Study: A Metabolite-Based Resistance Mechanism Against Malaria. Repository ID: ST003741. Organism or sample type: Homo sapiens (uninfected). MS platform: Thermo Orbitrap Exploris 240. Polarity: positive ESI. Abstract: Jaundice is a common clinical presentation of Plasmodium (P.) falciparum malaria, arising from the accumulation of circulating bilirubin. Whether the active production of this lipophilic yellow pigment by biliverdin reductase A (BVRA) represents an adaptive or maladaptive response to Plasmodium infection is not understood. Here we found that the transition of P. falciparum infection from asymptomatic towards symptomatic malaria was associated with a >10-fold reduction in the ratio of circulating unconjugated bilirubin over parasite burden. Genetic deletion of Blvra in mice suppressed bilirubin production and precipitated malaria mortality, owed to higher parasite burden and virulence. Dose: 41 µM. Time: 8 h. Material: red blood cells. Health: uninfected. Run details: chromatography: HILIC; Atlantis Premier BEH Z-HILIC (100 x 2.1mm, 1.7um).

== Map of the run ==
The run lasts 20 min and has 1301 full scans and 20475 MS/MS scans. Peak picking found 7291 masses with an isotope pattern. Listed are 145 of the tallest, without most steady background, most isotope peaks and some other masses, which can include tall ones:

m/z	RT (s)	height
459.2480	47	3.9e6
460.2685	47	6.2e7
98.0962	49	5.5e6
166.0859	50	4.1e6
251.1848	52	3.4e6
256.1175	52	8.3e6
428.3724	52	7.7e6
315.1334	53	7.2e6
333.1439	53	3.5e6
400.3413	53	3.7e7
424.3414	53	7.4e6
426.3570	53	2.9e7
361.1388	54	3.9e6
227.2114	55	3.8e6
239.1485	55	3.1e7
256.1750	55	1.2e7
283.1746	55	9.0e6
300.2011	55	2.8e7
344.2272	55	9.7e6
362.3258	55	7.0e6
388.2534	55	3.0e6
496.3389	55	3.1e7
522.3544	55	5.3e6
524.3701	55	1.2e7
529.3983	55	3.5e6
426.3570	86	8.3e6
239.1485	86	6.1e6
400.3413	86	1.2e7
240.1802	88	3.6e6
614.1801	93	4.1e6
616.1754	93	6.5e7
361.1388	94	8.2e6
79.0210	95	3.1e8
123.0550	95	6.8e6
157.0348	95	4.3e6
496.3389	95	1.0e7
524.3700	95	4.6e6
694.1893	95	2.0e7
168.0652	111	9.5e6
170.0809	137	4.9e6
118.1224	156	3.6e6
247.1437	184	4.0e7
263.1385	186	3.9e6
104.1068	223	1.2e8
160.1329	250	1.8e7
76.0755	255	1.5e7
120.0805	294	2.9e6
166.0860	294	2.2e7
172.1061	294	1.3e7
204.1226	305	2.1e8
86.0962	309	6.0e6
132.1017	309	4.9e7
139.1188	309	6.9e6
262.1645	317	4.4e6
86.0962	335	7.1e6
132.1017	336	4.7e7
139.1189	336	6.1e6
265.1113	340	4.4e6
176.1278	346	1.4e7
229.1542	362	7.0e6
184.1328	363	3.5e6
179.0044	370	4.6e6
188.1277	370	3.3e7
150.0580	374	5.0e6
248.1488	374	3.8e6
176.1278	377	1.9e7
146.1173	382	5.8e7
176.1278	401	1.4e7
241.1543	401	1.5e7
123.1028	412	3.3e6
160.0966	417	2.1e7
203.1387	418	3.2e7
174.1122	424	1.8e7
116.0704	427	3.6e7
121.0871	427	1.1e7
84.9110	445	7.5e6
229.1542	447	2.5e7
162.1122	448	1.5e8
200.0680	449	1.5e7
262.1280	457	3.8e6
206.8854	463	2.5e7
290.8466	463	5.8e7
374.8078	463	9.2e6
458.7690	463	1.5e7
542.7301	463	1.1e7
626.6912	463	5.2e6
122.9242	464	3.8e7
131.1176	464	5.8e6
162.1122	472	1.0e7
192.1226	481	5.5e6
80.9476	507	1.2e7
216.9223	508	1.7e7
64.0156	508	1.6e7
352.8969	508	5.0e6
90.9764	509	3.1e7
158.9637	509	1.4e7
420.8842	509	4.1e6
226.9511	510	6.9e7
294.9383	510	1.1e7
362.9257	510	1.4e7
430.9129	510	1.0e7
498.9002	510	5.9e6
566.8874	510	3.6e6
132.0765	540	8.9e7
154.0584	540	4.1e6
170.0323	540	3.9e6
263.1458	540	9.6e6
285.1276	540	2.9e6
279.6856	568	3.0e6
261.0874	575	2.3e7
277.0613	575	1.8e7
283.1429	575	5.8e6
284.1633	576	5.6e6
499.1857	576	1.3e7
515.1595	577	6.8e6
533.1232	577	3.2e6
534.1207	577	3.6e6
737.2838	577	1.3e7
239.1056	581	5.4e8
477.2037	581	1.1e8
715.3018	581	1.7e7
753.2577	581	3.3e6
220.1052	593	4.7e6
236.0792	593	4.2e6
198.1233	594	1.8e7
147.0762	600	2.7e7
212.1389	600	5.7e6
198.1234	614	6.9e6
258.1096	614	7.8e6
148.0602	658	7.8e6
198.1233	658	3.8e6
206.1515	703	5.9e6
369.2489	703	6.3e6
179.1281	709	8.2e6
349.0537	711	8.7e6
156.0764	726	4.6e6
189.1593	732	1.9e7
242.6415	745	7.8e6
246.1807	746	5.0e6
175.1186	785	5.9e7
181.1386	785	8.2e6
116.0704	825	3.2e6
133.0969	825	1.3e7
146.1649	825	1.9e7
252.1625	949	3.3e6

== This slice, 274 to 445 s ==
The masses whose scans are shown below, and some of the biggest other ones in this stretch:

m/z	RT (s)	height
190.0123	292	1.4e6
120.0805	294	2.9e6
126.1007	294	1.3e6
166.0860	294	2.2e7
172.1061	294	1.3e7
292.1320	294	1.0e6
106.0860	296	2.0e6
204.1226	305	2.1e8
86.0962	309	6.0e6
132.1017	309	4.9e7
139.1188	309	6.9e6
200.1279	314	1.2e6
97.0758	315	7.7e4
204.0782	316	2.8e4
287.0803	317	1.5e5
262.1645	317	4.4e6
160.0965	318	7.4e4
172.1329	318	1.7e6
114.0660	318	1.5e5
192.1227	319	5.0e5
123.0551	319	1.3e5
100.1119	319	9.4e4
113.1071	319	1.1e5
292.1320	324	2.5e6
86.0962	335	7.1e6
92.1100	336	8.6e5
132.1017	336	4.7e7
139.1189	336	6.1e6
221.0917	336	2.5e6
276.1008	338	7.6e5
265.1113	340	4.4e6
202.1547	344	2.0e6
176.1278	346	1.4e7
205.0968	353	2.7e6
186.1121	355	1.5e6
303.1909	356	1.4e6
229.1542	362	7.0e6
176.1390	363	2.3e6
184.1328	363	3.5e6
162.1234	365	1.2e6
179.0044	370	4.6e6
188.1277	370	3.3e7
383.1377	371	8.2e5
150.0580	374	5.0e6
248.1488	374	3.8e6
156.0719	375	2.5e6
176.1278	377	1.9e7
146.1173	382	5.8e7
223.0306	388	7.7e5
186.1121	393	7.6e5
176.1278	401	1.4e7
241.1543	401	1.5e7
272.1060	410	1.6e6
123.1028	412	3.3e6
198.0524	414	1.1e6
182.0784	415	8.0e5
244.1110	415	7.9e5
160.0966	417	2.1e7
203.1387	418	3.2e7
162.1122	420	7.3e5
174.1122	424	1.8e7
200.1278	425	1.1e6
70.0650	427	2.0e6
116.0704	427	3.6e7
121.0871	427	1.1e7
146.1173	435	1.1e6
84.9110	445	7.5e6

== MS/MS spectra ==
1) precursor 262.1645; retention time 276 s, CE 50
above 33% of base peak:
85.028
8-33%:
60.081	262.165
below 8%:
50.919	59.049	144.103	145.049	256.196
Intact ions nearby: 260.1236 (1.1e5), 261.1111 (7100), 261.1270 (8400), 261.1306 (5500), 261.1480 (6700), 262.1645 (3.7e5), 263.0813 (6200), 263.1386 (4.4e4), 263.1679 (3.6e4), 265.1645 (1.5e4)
Fragments are those of a acylcarnitine. Mass fits CAR 5:0;O, C12H23NO5, as [M+H]+. Only the carbons, unsaturation and extra oxygens of the chain are known.
Peaks: 262.165 C12H24NO5+ precursor | 145.049 C6H9O4+ | 85.028 C4H5O2+ | 60.081 C3H10N+ | 59.049 C3H7O+

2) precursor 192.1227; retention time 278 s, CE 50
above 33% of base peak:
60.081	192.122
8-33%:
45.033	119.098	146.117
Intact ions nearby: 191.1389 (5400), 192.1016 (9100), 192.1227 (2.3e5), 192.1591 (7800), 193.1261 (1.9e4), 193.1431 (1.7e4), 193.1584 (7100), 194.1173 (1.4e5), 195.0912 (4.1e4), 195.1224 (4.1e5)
The ion is C8H18NO4+.
Peaks: 192.122 C8H18NO4+ precursor | 146.117 C7H16NO2+ | 60.081 C3H10N+ | 45.033 C2H5O+

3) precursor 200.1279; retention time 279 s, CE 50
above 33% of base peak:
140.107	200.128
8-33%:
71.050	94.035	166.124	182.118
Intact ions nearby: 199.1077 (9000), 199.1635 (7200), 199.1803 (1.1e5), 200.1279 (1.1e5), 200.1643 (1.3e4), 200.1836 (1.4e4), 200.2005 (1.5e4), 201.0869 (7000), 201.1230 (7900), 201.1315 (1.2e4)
The ion is C10H18NO3+.
Possible structures for C10H17NO3 [M+H]+ (probability): CC(=O)OC1CCN2CCC(CO)C12 (in silico): 0.07 | 3-acetyl-4-hydroxy-5-(2-methylpropyl)pyrrolidin-2-one, CC(=O)C1C(=O)NC(CC(C)C)C1O: 0.04 | not listed: 0.89
Peaks: 200.128 C10H18NO3+ precursor | 182.118 C10H16NO2+ | 140.107 C8H14NO+ | 71.050 C4H7O+

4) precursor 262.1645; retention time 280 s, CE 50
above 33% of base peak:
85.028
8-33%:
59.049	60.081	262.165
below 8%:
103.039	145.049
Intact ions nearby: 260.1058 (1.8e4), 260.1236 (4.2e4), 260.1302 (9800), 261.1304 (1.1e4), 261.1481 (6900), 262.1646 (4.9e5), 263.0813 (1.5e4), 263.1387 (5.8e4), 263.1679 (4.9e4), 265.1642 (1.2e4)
CAR 5:0;O, C12H23NO5, [M+H]+; acylcarnitine by its class-specific fragments.
Peaks: 262.165 C12H24NO5+ precursor | 145.049 C6H9O4+ | 103.039 C4H7O3+ | 85.028 C4H5O2+ | 60.081 C3H10N+ | 59.049 C3H7O+

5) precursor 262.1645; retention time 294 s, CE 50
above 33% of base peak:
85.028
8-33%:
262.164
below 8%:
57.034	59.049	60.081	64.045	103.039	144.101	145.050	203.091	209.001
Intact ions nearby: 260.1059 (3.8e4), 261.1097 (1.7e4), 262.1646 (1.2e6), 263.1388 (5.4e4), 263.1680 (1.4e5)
Level 3: CAR 5:0;O | C12H23NO5 | [M+H]+. Only the carbons, unsaturation and extra oxygens of the chain are known.
Peaks: 262.164 C12H24NO5+ precursor | 103.039 C4H7O3+ | 85.028 C4H5O2+ | 60.081 C3H10N+ | 59.049 C3H7O+

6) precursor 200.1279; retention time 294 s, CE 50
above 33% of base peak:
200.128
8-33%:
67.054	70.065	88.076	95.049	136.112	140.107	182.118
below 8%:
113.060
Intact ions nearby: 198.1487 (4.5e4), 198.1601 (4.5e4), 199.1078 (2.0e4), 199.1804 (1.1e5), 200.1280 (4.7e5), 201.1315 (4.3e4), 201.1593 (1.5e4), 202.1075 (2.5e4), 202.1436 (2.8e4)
Ion C10H18NO3+, likely [M+H]+ of C10H17NO3; structure open.
Peaks: 200.128 C10H18NO3+ precursor | 182.118 C10H16NO2+ | 140.107 C8H14NO+ | 136.112 C9H14N+ | 113.060 C6H9O2+ | 95.049 C6H7O+ | 88.076 C4H10NO+ | 70.065 C4H8N+ | 67.054 C5H7+

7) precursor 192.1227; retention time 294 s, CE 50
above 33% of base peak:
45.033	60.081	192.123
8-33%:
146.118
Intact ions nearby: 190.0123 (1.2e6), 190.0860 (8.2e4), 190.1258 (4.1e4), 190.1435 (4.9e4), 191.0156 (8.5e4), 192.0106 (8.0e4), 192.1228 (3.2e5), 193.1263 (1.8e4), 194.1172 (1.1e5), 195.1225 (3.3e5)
The ion is C8H18NO4+.
Peaks: 192.123 C8H18NO4+ precursor | 146.118 C7H16NO2+ | 60.081 C3H10N+ | 45.033 C2H5O+

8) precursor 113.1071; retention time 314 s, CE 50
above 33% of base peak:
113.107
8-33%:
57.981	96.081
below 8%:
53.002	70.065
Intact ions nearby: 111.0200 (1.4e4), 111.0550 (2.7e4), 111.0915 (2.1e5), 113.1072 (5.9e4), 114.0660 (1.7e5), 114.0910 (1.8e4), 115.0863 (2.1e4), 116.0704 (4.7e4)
Ion C6H13N2+, likely [M+H]+ of C6H12N2; structure open.
Peaks: 113.107 C6H13N2+ precursor | 96.081 C6H10N+ | 70.065 C4H8N+

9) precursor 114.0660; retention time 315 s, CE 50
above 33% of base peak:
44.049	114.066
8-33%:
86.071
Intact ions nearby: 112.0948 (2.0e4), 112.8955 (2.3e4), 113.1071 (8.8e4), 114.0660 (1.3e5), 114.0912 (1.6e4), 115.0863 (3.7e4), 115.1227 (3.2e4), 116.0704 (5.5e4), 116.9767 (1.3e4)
[M+H]+ of C4H7N3O, probably Creatinine, CN1CC(=O)NC1=N.
Possible structures for C4H7N3O [M+H]+ (probability): Creatinine, CN1CC(=O)NC1=N: 0.85 | not listed: 0.15
Peaks: 114.066 C4H8N3O+ precursor | 86.071 C3H8N3+ | 44.049 C2H6N+

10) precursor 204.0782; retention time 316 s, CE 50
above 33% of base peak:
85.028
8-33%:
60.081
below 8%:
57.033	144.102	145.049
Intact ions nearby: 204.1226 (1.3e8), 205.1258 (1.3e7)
Formula candidates: C8H15NO3P+ 0.29. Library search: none. The spectrum may be mixed.

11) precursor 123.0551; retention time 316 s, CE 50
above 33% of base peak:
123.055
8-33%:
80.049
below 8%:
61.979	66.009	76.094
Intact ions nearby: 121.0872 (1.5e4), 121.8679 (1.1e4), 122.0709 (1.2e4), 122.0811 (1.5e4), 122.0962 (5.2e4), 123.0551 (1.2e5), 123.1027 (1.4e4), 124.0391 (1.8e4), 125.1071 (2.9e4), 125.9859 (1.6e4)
Ion C6H7N2O+, likely [M+H]+ of C6H6N2O; structure open.
Possible structures for C6H6N2O [M+H]+ (probability): Nicotinamide, NC(=O)c1cccnc1: 0.43 | 4H-pyrrolo[1,2-e][1,2,5]oxadiazine, C1=NOc2cccn2C1: 0.14 | Isonicotinamide, NC(=O)c1ccncc1: 0.09 | not listed: 0.34
Peaks: 123.055 C6H7N2O+ precursor | 80.049 C5H6N+

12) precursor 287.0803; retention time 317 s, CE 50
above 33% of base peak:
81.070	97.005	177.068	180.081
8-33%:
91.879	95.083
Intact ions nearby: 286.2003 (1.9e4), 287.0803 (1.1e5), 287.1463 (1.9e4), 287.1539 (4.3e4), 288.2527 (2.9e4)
Ion C9H21O6P2+, likely [M+H]+ of C9H20O6P2; structure open.
Possible structures for C9H20O6P2 [M+H]+ (probability): CCC1(COP(C)(=O)OC)COP(C)(=O)OC1: 0.39 | not listed: 0.61
Peaks: 177.068 C7H14O3P+ | 97.005 CH6O3P+ | 81.070 C6H9+

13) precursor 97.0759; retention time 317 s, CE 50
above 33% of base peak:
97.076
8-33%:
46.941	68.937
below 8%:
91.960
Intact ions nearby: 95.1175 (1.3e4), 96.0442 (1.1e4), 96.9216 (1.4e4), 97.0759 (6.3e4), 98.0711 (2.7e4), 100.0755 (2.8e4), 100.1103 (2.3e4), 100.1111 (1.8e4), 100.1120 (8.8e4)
The ion is C5H9N2+. A better scan would help confirm this.

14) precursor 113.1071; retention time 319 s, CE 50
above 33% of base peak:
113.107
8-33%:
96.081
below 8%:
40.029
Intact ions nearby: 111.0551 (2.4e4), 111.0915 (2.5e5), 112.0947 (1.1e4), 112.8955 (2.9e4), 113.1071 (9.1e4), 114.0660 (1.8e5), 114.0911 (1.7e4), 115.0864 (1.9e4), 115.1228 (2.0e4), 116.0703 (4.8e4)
Ion C6H13N2+, likely [M+H]+ of C6H12N2; structure open. A better scan would help confirm this.
Peaks: 113.107 C6H13N2+ precursor | 96.081 C6H10N+

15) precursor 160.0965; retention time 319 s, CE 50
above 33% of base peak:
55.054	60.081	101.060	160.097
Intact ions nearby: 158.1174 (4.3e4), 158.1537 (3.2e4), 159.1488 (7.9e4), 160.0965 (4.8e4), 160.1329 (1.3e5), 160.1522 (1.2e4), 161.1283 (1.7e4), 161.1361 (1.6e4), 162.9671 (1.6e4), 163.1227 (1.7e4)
[M+H]+ of C7H13NO3; best candidate, uncertain: C2:0 N-Acyl 5-aminovaleric acid, CC(=O)NCCCCC(=O)O. The spectrum may be mixed.
Possible structures for C7H13NO3 [M+H]+ (probability): C2:0 N-Acyl 5-aminovaleric acid, CC(=O)NCCCCC(=O)O: 0.54 | not listed: 0.46
Peaks: 160.097 C7H14NO3+ precursor | 101.060 C5H9O2+ | 60.081 C3H10N+ | 55.054 C4H7+

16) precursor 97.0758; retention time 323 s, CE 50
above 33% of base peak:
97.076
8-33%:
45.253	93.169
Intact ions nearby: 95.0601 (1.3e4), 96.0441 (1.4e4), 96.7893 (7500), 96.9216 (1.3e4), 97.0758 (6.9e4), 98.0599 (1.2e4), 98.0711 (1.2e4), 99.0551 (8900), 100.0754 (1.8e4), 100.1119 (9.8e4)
The ion is C5H9N2+. A better scan would help confirm this.

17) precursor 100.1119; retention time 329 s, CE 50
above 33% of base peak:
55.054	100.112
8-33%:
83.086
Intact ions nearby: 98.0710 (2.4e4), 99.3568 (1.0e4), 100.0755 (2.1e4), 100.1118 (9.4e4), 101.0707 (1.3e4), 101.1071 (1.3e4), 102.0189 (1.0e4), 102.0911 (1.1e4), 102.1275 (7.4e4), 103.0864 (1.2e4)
The ion is C6H14N+.
Peaks: 100.112 C6H14N+ precursor | 83.086 C6H11+ | 55.054 C4H7+

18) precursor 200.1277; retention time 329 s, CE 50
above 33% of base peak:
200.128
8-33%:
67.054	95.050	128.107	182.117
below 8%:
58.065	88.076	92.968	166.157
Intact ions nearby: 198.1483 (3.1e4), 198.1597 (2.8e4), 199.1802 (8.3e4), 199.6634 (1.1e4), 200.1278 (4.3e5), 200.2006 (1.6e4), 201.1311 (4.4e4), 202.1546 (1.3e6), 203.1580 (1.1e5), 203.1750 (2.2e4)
Ion C10H18NO3+, likely [M+H]+ of C10H17NO3; structure open.
Possible structures for C10H17NO3 [M+H]+ (probability): 2-(3-hydroxypyrrolidin-1-yl)cyclopentane-1-carboxylic acid, O=C(O)C1CCCC1N1CCC(O)C1: 0.22 | 2-morpholin-4-ylcyclopentane-1-carboxylic acid, O=C(O)C1CCCC1N1CCOCC1: 0.07 | not listed: 0.71
Peaks: 200.128 C10H18NO3+ precursor | 182.117 C10H16NO2+ | 128.107 C7H14NO+ | 95.050 C6H7O+ | 88.076 C4H10NO+ | 67.054 C5H7+ | 58.065 C3H8N+

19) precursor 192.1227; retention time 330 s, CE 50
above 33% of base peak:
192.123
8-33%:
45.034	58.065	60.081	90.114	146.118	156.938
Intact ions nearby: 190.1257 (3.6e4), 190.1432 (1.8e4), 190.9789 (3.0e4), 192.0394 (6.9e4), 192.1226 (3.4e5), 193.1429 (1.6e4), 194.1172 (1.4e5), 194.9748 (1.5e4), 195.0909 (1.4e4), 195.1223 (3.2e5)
The ion is C8H18NO4+.
Peaks: 192.123 C8H18NO4+ precursor | 146.118 C7H16NO2+ | 60.081 C3H10N+ | 58.065 C3H8N+ | 45.034 C2H5O+

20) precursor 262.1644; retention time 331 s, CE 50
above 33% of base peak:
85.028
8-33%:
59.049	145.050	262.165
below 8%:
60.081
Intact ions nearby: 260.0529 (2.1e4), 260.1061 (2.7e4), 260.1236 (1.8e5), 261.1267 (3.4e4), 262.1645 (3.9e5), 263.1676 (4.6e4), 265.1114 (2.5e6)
The ion is C12H24NO5+.
Peaks: 262.165 C12H24NO5+ precursor | 145.050 C6H9O4+ | 85.028 C4H5O2+ | 60.081 C3H10N+ | 59.049 C3H7O+

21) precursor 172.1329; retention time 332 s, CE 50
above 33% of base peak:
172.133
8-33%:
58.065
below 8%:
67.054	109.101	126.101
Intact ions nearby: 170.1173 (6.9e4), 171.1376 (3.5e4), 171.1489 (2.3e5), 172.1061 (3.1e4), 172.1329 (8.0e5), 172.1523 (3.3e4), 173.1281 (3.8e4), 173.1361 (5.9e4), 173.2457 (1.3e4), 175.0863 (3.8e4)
The ion is C9H18NO2+.
Peaks: 172.133 C9H18NO2+ precursor | 109.101 C8H13+ | 67.054 C5H7+ | 58.065 C3H8N+

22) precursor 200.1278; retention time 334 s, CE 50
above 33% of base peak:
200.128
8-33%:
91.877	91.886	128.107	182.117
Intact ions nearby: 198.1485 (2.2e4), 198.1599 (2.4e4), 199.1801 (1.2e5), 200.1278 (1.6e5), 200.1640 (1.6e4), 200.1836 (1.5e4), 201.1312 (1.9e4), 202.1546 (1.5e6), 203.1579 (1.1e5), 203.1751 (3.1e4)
The ion is C10H18NO3+.
Peaks: 200.128 C10H18NO3+ precursor | 182.117 C10H16NO2+ | 128.107 C7H14NO+

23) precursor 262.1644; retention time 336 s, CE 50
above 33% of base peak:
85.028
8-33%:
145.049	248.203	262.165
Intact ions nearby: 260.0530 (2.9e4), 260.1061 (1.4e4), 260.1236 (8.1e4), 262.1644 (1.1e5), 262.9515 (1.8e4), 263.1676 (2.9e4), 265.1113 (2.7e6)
The ion is C12H24NO5+. Class: Fatty Acyls. A better scan would help confirm this.
Peaks: 262.165 C12H24NO5+ precursor | 145.049 C6H9O4+ | 85.028 C4H5O2+

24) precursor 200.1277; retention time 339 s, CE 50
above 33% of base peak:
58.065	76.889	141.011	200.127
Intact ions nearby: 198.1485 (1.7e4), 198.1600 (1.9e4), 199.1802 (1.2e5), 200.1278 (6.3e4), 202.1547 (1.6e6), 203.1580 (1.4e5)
Ion C10H18NO3+, likely [M+H]+ of C10H17NO3; structure open.
Peaks: 200.127 C10H18NO3+ precursor | 58.065 C3H8N+

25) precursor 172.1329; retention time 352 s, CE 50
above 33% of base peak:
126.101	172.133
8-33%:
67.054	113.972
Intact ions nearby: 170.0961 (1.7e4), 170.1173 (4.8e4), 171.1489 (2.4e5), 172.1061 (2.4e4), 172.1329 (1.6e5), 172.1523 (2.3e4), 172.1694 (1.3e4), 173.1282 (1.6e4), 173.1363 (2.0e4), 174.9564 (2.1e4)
Ion formula probably C9H18NO2+.

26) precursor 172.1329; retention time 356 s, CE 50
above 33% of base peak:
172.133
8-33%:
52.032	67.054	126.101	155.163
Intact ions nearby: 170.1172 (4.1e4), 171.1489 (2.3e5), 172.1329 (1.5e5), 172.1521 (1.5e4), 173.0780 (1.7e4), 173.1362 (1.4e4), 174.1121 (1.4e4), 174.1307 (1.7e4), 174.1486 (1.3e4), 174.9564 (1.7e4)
The ion is C9H18NO2+.

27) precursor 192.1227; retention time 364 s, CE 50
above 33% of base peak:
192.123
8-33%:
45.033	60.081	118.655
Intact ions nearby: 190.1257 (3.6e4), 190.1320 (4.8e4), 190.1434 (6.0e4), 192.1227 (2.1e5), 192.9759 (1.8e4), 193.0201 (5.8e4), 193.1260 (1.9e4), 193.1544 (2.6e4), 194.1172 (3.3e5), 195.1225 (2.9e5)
The ion is C8H18NO4+.
Peaks: 192.123 C8H18NO4+ precursor | 60.081 C3H10N+ | 45.033 C2H5O+

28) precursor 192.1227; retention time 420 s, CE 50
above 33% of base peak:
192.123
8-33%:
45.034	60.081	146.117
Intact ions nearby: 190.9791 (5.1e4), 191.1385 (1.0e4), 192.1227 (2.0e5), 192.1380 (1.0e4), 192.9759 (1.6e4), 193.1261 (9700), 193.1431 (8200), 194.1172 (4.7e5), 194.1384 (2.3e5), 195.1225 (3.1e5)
The ion is C8H18NO4+.
Peaks: 192.123 C8H18NO4+ precursor | 146.117 C7H16NO2+ | 60.081 C3H10N+ | 45.034 C2H5O+

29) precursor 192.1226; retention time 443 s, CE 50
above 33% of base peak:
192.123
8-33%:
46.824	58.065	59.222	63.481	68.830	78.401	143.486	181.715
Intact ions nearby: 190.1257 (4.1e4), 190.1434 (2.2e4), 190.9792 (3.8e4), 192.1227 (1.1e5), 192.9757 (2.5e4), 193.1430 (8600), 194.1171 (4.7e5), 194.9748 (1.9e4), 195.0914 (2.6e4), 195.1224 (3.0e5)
The ion is C8H18NO4+. Another ion of the same compound would help confirm this. Some main peaks are unassigned, so the spectrum may be mixed.

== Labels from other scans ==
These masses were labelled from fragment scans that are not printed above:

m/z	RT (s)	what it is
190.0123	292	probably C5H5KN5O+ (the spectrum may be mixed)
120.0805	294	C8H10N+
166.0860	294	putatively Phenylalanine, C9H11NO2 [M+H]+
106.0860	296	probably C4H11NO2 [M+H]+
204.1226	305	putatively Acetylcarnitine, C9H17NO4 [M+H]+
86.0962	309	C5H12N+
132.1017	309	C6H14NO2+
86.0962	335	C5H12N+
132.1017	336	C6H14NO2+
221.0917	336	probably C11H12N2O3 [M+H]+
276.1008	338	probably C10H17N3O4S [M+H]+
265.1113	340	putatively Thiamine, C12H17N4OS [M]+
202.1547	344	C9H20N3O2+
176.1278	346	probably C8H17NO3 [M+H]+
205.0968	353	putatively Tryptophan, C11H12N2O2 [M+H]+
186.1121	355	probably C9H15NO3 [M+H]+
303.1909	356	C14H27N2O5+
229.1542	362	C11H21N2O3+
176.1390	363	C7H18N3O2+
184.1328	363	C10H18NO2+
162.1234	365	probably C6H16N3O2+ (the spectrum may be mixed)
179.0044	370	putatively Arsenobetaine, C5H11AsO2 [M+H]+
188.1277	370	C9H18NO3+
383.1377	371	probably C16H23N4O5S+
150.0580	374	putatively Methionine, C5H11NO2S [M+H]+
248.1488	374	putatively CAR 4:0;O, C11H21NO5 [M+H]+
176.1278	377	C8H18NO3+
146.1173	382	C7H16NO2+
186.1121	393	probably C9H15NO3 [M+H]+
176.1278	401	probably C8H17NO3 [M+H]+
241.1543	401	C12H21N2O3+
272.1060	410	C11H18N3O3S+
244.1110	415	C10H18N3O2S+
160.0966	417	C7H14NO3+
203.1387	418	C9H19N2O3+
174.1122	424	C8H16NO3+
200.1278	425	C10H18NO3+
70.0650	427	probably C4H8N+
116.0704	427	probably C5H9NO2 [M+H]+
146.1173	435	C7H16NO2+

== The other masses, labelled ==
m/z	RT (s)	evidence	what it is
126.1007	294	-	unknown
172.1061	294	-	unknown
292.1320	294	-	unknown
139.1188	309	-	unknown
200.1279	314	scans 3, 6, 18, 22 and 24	probably C10H17NO3 [M+H]+
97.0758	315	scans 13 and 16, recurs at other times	probably C5H9N2+ (perhaps background, or a peak's tail)
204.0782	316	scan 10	unknown
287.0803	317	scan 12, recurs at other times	probably C9H20O6P2 [M+H]+ (perhaps background, or a peak's tail)
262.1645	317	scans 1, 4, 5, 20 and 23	CAR 5:0;O, C12H23NO5 [M+H]+
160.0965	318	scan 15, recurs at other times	tentatively C2:0 N-Acyl 5-aminovaleric acid, C7H13NO3 [M+H]+ (the spectrum may be mixed) (perhaps background, or a peak's tail)
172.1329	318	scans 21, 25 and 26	C9H18NO2+
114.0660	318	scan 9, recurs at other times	likely Creatinine, C4H7N3O [M+H]+ (perhaps background, or a peak's tail)
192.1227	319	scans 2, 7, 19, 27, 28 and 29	C8H18NO4+
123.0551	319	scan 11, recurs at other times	probably C6H6N2O [M+H]+ (perhaps background, or a peak's tail)
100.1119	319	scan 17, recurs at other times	C6H14N+ (perhaps background, or a peak's tail)
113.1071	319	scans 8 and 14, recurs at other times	probably C6H12N2 [M+H]+ (perhaps background, or a peak's tail)
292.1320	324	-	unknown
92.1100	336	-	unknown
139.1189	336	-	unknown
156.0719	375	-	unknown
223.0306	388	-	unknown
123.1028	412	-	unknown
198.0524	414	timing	probably [M+K]+ of the molecule that gives 160.0966 (C7H13NO3)
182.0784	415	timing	probably [M+Na]+ of the molecule that gives 160.0966 (C7H13NO3)
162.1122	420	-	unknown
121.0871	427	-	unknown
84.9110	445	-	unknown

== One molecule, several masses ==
- At 417 s, 3 masses probably come from one molecule, C7H13NO3: 160.0966 [M+H]+, 182.0784 [M+Na]+ and 198.0524 [M+K]+.